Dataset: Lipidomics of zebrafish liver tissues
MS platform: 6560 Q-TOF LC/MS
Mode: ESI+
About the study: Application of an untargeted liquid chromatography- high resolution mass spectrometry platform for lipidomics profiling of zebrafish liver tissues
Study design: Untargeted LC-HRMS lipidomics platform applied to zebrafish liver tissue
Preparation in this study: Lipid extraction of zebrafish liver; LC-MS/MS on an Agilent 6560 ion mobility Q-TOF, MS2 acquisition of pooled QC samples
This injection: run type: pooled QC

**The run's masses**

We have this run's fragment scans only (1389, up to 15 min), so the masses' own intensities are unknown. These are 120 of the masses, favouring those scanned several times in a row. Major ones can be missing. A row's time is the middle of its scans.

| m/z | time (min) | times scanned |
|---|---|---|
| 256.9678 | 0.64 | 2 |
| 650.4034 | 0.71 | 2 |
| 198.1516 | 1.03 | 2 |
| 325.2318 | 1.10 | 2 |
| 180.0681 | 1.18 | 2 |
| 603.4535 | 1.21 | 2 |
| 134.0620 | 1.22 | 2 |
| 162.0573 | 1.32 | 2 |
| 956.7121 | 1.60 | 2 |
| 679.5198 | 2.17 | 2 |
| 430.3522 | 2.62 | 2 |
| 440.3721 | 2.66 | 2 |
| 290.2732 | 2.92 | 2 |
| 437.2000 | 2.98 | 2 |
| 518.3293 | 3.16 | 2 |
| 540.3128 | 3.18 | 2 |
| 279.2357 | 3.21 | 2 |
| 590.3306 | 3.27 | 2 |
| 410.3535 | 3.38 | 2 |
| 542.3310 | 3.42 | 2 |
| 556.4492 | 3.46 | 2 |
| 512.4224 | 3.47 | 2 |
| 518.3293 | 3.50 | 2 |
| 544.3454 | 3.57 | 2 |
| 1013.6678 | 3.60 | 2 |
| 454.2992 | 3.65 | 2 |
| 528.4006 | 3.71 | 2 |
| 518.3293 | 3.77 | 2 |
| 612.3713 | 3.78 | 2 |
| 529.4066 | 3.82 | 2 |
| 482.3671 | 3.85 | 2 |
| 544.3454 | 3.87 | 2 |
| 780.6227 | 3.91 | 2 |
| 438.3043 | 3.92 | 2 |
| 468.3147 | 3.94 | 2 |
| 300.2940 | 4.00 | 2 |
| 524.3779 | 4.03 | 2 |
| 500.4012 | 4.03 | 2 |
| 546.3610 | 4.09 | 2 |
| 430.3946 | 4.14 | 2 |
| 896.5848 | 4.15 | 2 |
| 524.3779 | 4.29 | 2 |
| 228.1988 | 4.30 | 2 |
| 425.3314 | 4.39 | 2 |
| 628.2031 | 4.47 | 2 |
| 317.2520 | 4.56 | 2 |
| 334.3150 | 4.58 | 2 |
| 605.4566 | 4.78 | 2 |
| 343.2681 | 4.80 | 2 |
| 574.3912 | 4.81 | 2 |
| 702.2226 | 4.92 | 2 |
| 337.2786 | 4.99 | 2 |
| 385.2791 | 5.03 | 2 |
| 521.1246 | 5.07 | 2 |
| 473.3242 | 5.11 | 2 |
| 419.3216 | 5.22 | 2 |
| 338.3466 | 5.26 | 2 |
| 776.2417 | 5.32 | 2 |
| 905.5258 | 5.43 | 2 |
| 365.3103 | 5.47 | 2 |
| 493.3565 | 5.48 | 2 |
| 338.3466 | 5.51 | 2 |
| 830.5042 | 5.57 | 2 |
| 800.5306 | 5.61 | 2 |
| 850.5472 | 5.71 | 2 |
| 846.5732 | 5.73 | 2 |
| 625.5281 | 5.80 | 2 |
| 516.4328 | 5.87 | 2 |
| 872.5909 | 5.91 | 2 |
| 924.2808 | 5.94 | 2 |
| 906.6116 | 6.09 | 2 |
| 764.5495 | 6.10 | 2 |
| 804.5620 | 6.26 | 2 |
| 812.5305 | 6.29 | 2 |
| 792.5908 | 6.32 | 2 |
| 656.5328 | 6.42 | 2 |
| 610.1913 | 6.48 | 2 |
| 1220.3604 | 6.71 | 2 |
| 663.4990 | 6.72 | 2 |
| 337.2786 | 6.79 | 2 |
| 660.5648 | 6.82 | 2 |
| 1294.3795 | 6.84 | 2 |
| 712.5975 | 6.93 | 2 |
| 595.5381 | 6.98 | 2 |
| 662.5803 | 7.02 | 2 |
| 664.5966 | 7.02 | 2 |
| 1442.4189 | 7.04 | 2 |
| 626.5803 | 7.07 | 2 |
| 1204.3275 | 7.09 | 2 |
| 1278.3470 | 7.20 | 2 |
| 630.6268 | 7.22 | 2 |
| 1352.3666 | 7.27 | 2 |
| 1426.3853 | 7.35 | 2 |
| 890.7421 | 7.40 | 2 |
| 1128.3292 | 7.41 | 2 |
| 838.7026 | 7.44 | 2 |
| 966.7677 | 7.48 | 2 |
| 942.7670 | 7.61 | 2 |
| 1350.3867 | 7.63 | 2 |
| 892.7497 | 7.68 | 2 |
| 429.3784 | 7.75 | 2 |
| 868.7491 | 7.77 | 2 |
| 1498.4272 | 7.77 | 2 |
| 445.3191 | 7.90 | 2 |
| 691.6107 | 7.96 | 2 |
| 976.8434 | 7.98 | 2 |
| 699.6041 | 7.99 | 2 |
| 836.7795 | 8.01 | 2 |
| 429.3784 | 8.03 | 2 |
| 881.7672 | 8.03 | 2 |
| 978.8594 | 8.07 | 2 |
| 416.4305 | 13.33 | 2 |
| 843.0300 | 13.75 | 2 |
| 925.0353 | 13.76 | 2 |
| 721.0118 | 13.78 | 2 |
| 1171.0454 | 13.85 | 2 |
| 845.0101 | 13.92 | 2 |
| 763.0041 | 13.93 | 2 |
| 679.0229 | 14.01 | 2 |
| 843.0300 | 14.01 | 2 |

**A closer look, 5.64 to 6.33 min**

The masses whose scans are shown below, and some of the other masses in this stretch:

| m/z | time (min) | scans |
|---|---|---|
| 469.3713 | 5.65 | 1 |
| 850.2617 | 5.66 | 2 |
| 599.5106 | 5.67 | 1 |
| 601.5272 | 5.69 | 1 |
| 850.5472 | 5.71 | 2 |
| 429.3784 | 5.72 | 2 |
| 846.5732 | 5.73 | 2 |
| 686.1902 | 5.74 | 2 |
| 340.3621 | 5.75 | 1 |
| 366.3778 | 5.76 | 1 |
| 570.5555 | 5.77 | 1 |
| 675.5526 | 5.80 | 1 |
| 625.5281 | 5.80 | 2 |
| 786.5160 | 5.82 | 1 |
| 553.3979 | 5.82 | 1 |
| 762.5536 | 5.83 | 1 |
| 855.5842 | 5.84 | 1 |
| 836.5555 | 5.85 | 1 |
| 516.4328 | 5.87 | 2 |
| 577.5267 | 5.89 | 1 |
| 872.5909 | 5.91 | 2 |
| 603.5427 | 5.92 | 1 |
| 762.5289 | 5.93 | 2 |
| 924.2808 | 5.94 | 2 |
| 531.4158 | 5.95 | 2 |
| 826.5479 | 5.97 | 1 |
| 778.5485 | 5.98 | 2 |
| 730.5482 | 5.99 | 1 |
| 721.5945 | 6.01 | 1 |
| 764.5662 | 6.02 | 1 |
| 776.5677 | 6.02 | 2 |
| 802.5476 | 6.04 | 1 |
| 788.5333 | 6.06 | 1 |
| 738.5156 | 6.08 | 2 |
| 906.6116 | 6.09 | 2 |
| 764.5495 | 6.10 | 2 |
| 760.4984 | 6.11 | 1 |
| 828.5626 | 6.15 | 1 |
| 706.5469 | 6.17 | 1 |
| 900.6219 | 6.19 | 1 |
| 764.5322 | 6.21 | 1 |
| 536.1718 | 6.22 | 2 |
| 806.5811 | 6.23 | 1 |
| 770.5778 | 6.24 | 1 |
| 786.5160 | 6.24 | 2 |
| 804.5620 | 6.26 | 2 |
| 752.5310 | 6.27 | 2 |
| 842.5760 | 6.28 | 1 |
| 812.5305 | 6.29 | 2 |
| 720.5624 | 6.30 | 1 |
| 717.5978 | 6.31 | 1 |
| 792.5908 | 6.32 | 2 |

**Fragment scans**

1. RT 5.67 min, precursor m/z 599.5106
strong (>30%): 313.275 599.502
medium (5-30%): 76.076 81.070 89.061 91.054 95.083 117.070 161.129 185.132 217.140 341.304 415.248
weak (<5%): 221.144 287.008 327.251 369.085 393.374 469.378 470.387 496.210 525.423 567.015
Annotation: Tentative composition C39H67O4+. A better scan would help confirm this. Confidence 0.58.
Annotated peaks:
  m/z 599.502 C39H67O4+ (precursor)
  m/z 393.374 C26H49O2+
  m/z 341.304 C21H41O3+
  m/z 327.251 C19H35O4+
  m/z 313.275 C19H37O3+
  m/z 185.132 C14H17+
  m/z 117.070 C9H9+
  m/z 91.054 C7H7+
  m/z 81.070 C6H9+

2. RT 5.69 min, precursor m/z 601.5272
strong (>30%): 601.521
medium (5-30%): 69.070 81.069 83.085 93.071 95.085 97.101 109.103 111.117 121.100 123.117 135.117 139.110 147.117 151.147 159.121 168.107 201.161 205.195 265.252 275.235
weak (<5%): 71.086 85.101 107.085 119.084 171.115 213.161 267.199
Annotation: Tentative composition C39H69O4+. A better scan would help confirm this. Confidence 0.52.
Annotated peaks:
  m/z 601.521 C39H69O4+ (precursor)
  m/z 265.252 C18H33O+
  m/z 205.195 C15H25+
  m/z 151.147 C11H19+
  m/z 147.117 C11H15+
  m/z 135.117 C10H15+
  m/z 123.117 C9H15+
  m/z 121.100 C9H13+
  m/z 111.117 C8H15+
  m/z 107.085 C8H11+
  m/z 97.101 C7H13+
  m/z 95.085 C7H11+
  m/z 93.071 C7H9+
  m/z 85.101 C6H13+
  m/z 83.085 C6H11+
  m/z 81.069 C6H9+
  m/z 71.086 C5H11+
  m/z 69.070 C5H9+

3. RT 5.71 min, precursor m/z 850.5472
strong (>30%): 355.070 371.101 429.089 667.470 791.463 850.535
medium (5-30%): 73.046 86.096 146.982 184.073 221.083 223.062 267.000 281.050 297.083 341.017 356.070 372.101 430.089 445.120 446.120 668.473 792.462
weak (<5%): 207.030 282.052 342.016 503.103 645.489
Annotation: Mass differences fit C3H9N to 791.463. Low-mass fragments fit 86.096 C5H12N+. No formula scored well. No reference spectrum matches.

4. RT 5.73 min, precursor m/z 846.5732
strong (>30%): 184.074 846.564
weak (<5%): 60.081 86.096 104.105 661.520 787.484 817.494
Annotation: Likely the lipid PC 40:8;O (C48H80NO9P, [M+H]+). Confidence 0.70.
Annotated peaks:
  m/z 846.564 C48H81NO9P+ (precursor)
  m/z 184.074 C5H15NO4P+

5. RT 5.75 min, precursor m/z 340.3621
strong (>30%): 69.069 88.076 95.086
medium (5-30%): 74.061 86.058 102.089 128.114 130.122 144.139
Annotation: C22H46NO+; most likely C22H45NO as [M+H]+. No structure assigned. A better scan would help confirm this. Confidence 0.75.
Candidates for C22H45NO [M+H]+, with the chance of each:
  0.28 Docosanamide, CCCCCCCCCCCCCCCCCCCCCC(N)=O
  0.72 something else
Annotated peaks:
  m/z 144.139 C8H18NO+
  m/z 130.122 C7H16NO+
  m/z 95.086 C7H11+
  m/z 88.076 C4H10NO+
  m/z 74.061 C3H8NO+

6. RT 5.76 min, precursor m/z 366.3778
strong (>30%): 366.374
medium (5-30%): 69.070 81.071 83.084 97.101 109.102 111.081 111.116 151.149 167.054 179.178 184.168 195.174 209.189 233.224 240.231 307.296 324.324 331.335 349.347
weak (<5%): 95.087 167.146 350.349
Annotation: Tentatively the lipid FA 24:1 amide (C24H47NO, [M+H]+). Confidence 0.56.
Annotated peaks:
  m/z 366.374 C24H48NO+ (precursor)
  m/z 349.347 C24H45O+ (NH3 lost)
  m/z 331.335 C24H43+ (H2O + NH3 lost)
  m/z 324.324 C21H42NO+ (C3H6 lost)
  m/z 240.231 C15H30NO+
  m/z 209.189 C14H25O+
  m/z 195.174 C13H23O+
  m/z 184.168 C11H22NO+
  m/z 179.178 C13H23+
  m/z 111.116 C8H15+
  m/z 111.081 C7H11O+
  m/z 109.102 C8H13+
  m/z 97.101 C7H13+
  m/z 69.070 C5H9+

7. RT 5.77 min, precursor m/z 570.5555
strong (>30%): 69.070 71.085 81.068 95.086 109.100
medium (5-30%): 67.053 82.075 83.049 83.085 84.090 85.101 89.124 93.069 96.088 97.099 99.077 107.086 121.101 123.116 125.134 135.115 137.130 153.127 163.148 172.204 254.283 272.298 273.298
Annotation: Low-mass fragments fit 163.148 C12H19+, 123.116 C9H15+, 121.101 C9H13+, 107.086 C8H11+, 95.086 C7H11+, 85.101 C6H13+, 83.085 C6H11+, 71.085 C5H11+, 69.070 C5H9+. No formula scored well. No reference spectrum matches.

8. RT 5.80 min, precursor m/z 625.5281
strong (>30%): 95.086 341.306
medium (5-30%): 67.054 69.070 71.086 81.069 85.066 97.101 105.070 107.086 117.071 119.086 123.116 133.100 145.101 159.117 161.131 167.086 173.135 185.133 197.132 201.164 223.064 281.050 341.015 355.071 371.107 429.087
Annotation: Low-mass fragments fit 159.117 C12H15+, 145.101 C11H13+, 123.116 C9H15+, 119.086 C9H11+, 107.086 C8H11+, 105.070 C8H9+, 97.101 C7H13+, 95.086 C7H11+, 85.066 C5H9O+, 81.069 C6H9+, 71.086 C5H11+, 69.070 C5H9+, 67.054 C5H7+. No formula scored well. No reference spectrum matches.

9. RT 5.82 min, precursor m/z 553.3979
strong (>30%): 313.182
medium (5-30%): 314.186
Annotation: C30H58NaO5S+; most likely C30H58O5S as [M+Na]+. No structure assigned. Confidence 0.71.
Candidates for C30H58O5S [M+Na]+, with the chance of each:
  0.37 Didodecyl 3,3'-sulphinylbispropionate, CCCCCCCCCCCCOC(=O)CC[S+]([O-])CCC(=O)OCCCCCCCCCCCC
  0.63 something else

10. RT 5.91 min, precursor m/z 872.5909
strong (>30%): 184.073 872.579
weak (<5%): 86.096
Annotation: C50H83NO9P+; most likely C50H82NO9P as [M+H]+. No structure assigned. A better scan would help confirm this. Confidence 0.75.
Annotated peaks:
  m/z 872.579 C50H83NO9P+ (precursor)
  m/z 184.073 C5H15NO4P+

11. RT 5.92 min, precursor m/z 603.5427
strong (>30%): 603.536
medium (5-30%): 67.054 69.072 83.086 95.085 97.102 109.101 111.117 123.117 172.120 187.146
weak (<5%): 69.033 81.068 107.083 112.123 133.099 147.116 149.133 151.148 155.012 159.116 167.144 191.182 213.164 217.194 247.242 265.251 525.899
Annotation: Tentative composition C39H71O4+. A better scan would help confirm this. Confidence 0.66.
Annotated peaks:
  m/z 603.536 C39H71O4+ (precursor)
  m/z 265.251 C18H33O+
  m/z 247.242 C18H31+
  m/z 217.194 C16H25+
  m/z 213.164 C16H21+
  m/z 167.144 C11H19O+
  m/z 159.116 C12H15+
  m/z 151.148 C11H19+
  m/z 149.133 C11H17+
  m/z 147.116 C11H15+
  m/z 123.117 C9H15+
  m/z 111.117 C8H15+
  m/z 109.101 C8H13+
  m/z 97.102 C7H13+
  m/z 95.085 C7H11+
  m/z 83.086 C6H11+
  m/z 69.033 C4H5O+
  m/z 67.054 C5H7+

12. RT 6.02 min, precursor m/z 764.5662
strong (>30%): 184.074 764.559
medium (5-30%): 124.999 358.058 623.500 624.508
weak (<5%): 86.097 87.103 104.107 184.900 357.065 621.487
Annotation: Lipid: PC O-36:6 (C44H78NO7P, [M+H]+).
Annotated peaks:
  m/z 764.559 C44H79NO7P+ (precursor)
  m/z 184.074 C5H15NO4P+
  m/z 124.999 C2H6O4P+
  m/z 86.097 C5H12N+

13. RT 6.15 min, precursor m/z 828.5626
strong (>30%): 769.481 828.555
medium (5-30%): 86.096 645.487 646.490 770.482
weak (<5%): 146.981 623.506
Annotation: C46H80NNaO8P+; most likely C46H80NO8P as [M+Na]+. No structure assigned. Confidence 0.88. Class: Glycerophospholipids.
Annotated peaks:
  m/z 828.555 C46H80NNaO8P+ (precursor)
  m/z 769.481 C43H71NaO8P+ (C3H9N lost)
  m/z 146.981 C2H5NaO4P+
  m/z 86.096 C5H12N+

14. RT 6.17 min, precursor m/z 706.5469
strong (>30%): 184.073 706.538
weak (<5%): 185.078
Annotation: Likely the lipid PC 30:0 (C38H76NO8P, [M+H]+). Confidence 0.75.
Annotated peaks:
  m/z 706.538 C38H77NO8P+ (precursor)
  m/z 184.073 C5H15NO4P+

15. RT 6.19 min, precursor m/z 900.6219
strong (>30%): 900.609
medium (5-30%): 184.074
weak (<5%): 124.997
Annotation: Tentative composition C52H87NO9P+. Confidence 0.71.
Annotated peaks:
  m/z 900.609 C52H87NO9P+ (precursor)
  m/z 184.074 C5H15NO4P+

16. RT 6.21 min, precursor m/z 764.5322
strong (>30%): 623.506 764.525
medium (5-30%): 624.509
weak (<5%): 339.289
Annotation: Level 3: PE 38:6 | C43H74NO8P | [M+H]+. Only the total of carbons and double bonds is known.
Annotated peaks:
  m/z 764.525 C43H75NO8P+ (precursor)
  m/z 623.506 C41H67O4+

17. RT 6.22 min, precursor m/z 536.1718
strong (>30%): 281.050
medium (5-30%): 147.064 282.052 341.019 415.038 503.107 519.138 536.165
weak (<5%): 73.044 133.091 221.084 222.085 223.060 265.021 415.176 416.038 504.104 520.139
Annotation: Likely siloxane background ion. Confidence 0.95.

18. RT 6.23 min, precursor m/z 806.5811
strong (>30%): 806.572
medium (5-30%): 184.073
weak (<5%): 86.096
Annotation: Elutes with scan 13, and the two masses fit one molecule, C46H80NO8P, as [M+Na]+ there and [M+H]+ here. That would make the ion C46H81NO8P+.
Annotated peaks:
  m/z 806.572 C46H81NO8P+ (precursor)
  m/z 184.073 C5H15NO4P+

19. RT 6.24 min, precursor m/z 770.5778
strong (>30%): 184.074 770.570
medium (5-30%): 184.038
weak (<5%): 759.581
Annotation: Tentative composition C43H81NO8P+.
Annotated peaks:
  m/z 770.570 C43H81NO8P+ (precursor)
  m/z 184.074 C5H15NO4P+
  m/z 184.038 C11H6NO2+

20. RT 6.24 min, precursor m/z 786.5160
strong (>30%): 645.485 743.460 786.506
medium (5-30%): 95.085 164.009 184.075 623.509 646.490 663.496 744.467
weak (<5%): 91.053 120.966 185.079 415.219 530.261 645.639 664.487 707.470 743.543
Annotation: Appears at about the same time as scan 16, and together they fit one molecule, C43H74NO8P, as [M+H]+ there and [M+Na]+ here. So this ion is probably C43H74NNaO8P+.
Annotated peaks:
  m/z 786.506 C43H74NNaO8P+ (precursor)
  m/z 743.460 C41H69NaO8P+ (C2H5N lost)
  m/z 184.075 C12H10NO+
  m/z 164.009 C2H8NNaO4P+
  m/z 95.085 C7H11+

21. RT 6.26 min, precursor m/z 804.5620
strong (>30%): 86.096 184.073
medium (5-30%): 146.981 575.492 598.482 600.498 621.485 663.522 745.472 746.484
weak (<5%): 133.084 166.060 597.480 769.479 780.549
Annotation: Tentative composition C44H80NNaO8P+. Confidence 0.62. Class: Glycerophospholipids.
Annotated peaks:
  m/z 746.484 C41H72NaO8P+•
  m/z 745.472 C41H71NaO8P+ (C3H9N lost)
  m/z 146.981 C2H5NaO4P+
  m/z 86.096 C5H12N+

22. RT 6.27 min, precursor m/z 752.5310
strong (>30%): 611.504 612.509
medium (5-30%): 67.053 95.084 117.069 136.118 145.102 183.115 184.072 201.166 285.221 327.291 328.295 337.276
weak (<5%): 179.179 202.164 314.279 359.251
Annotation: Tentative composition C42H75NO8P+. Confidence 0.72.
Annotated peaks:
  m/z 611.504 C40H67O4+
  m/z 327.291 C23H37N+•
  m/z 285.221 C20H29O+
  m/z 184.072 C5H15NO4P+
  m/z 183.115 C7H20O3P+
  m/z 145.102 C11H13+
  m/z 117.069 C9H9+
  m/z 95.084 C7H11+
  m/z 67.053 C5H7+

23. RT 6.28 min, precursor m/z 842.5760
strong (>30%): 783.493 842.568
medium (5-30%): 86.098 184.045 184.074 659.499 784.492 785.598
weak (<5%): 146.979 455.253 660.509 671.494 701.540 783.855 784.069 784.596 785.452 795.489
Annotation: C47H82NNaO8P+; most likely C47H82NO8P as [M+Na]+. No structure assigned. Confidence 0.88. Class: Glycerophospholipids.
Annotated peaks:
  m/z 842.568 C47H82NNaO8P+ (precursor)
  m/z 784.492 C43H72NNaO8P+ (C4H10 lost)
  m/z 783.493 C44H73NaO8P+ (C3H9N lost)

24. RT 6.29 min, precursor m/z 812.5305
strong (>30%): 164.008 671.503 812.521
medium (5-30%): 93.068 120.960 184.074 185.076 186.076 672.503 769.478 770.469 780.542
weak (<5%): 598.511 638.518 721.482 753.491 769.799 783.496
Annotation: Tentative composition C45H76NNaO8P+. Confidence 0.83. Class: Glycerophospholipids.
Annotated peaks:
  m/z 812.521 C45H76NNaO8P+ (precursor)
  m/z 783.496 C44H73NaO8P+ (CH3N lost)
  m/z 770.469 C42H70NNaO8P+ (C3H6 lost)
  m/z 769.478 C43H71NaO8P+ (C2H5N lost)
  m/z 186.076 C8H12NO4+
  m/z 164.008 C2H8NNaO4P+

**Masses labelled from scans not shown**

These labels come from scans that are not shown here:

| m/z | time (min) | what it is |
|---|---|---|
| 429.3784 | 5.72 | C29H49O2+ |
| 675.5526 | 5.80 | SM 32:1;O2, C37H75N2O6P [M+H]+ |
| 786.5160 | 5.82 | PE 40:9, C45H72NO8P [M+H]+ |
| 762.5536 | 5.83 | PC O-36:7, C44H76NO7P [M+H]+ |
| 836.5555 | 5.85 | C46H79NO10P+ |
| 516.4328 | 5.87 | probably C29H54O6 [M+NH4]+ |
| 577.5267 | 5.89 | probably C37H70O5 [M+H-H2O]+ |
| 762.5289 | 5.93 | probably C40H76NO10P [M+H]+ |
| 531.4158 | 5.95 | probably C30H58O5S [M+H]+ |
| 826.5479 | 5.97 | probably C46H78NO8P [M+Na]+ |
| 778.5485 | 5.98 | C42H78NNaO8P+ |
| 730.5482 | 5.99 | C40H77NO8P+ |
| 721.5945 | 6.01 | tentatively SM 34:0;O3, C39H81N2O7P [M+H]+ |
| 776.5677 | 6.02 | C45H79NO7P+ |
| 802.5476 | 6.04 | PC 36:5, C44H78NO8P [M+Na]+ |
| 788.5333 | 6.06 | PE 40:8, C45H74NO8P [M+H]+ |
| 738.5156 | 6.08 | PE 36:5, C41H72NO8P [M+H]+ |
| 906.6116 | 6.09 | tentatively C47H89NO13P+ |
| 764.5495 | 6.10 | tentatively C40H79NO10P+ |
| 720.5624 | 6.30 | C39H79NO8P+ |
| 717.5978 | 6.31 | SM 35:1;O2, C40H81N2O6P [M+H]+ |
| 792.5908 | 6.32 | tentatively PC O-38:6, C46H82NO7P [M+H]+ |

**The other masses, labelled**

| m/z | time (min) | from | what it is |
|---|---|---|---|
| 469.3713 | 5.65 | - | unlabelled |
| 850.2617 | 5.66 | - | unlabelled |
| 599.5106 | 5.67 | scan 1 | tentatively C39H67O4+ |
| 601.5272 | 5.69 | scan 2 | tentatively C39H69O4+ |
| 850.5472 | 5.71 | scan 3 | unlabelled |
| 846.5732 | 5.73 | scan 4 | likely PC 40:8;O, C48H80NO9P [M+H]+ |
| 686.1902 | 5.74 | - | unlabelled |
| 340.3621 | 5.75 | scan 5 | probably C22H45NO [M+H]+ |
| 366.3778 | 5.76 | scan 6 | tentatively FA 24:1 amide, C24H47NO [M+H]+, usually a lab contaminant |
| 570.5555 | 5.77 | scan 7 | unlabelled |
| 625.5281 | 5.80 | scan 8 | unlabelled |
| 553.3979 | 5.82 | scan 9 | probably C30H58O5S [M+Na]+ |
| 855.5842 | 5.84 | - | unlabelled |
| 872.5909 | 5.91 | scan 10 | probably C50H82NO9P [M+H]+ |
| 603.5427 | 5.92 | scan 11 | tentatively C39H71O4+ |
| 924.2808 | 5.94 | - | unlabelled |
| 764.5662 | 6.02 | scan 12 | PC O-36:6, C44H78NO7P [M+H]+ |
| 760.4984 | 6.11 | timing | probably [M+Na]+ of the molecule that gives 738.5156 (PE 36:5) |
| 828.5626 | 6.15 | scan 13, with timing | probably [M+Na]+ of the molecule that gives 806.5811 (C46H80NO8P) |
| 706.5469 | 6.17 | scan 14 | likely PC 30:0, C38H76NO8P [M+H]+ |
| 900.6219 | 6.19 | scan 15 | tentatively C52H87NO9P+ |
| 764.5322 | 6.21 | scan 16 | PE 38:6, C43H74NO8P [M+H]+ |
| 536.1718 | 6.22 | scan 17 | probably a siloxane background ion |
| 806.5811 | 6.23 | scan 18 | probably C46H80NO8P [M+H]+ |
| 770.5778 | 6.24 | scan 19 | tentatively C43H81NO8P+ |
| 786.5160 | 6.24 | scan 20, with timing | probably [M+Na]+ of the molecule that gives 764.5322 (PE 38:6) |
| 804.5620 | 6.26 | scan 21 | tentatively C44H80NNaO8P+ |
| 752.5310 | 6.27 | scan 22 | tentatively C42H75NO8P+ |
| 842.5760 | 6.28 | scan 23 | probably C47H82NO8P [M+Na]+ |
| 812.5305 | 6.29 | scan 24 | tentatively C45H76NNaO8P+ |

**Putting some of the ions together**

- At 6.08 min, 2 masses probably come from one molecule, PE 36:5 (C41H72NO8P): 738.5156 [M+H]+ and 760.4984 [M+Na]+.
- At 6.21 min, 2 masses probably come from one molecule, PE 38:6 (C43H74NO8P): 764.5322 [M+H]+ and 786.5160 [M+Na]+.
- At 6.23 min, 2 masses probably come from one molecule, C46H80NO8P: 806.5811 [M+H]+ and 828.5626 [M+Na]+.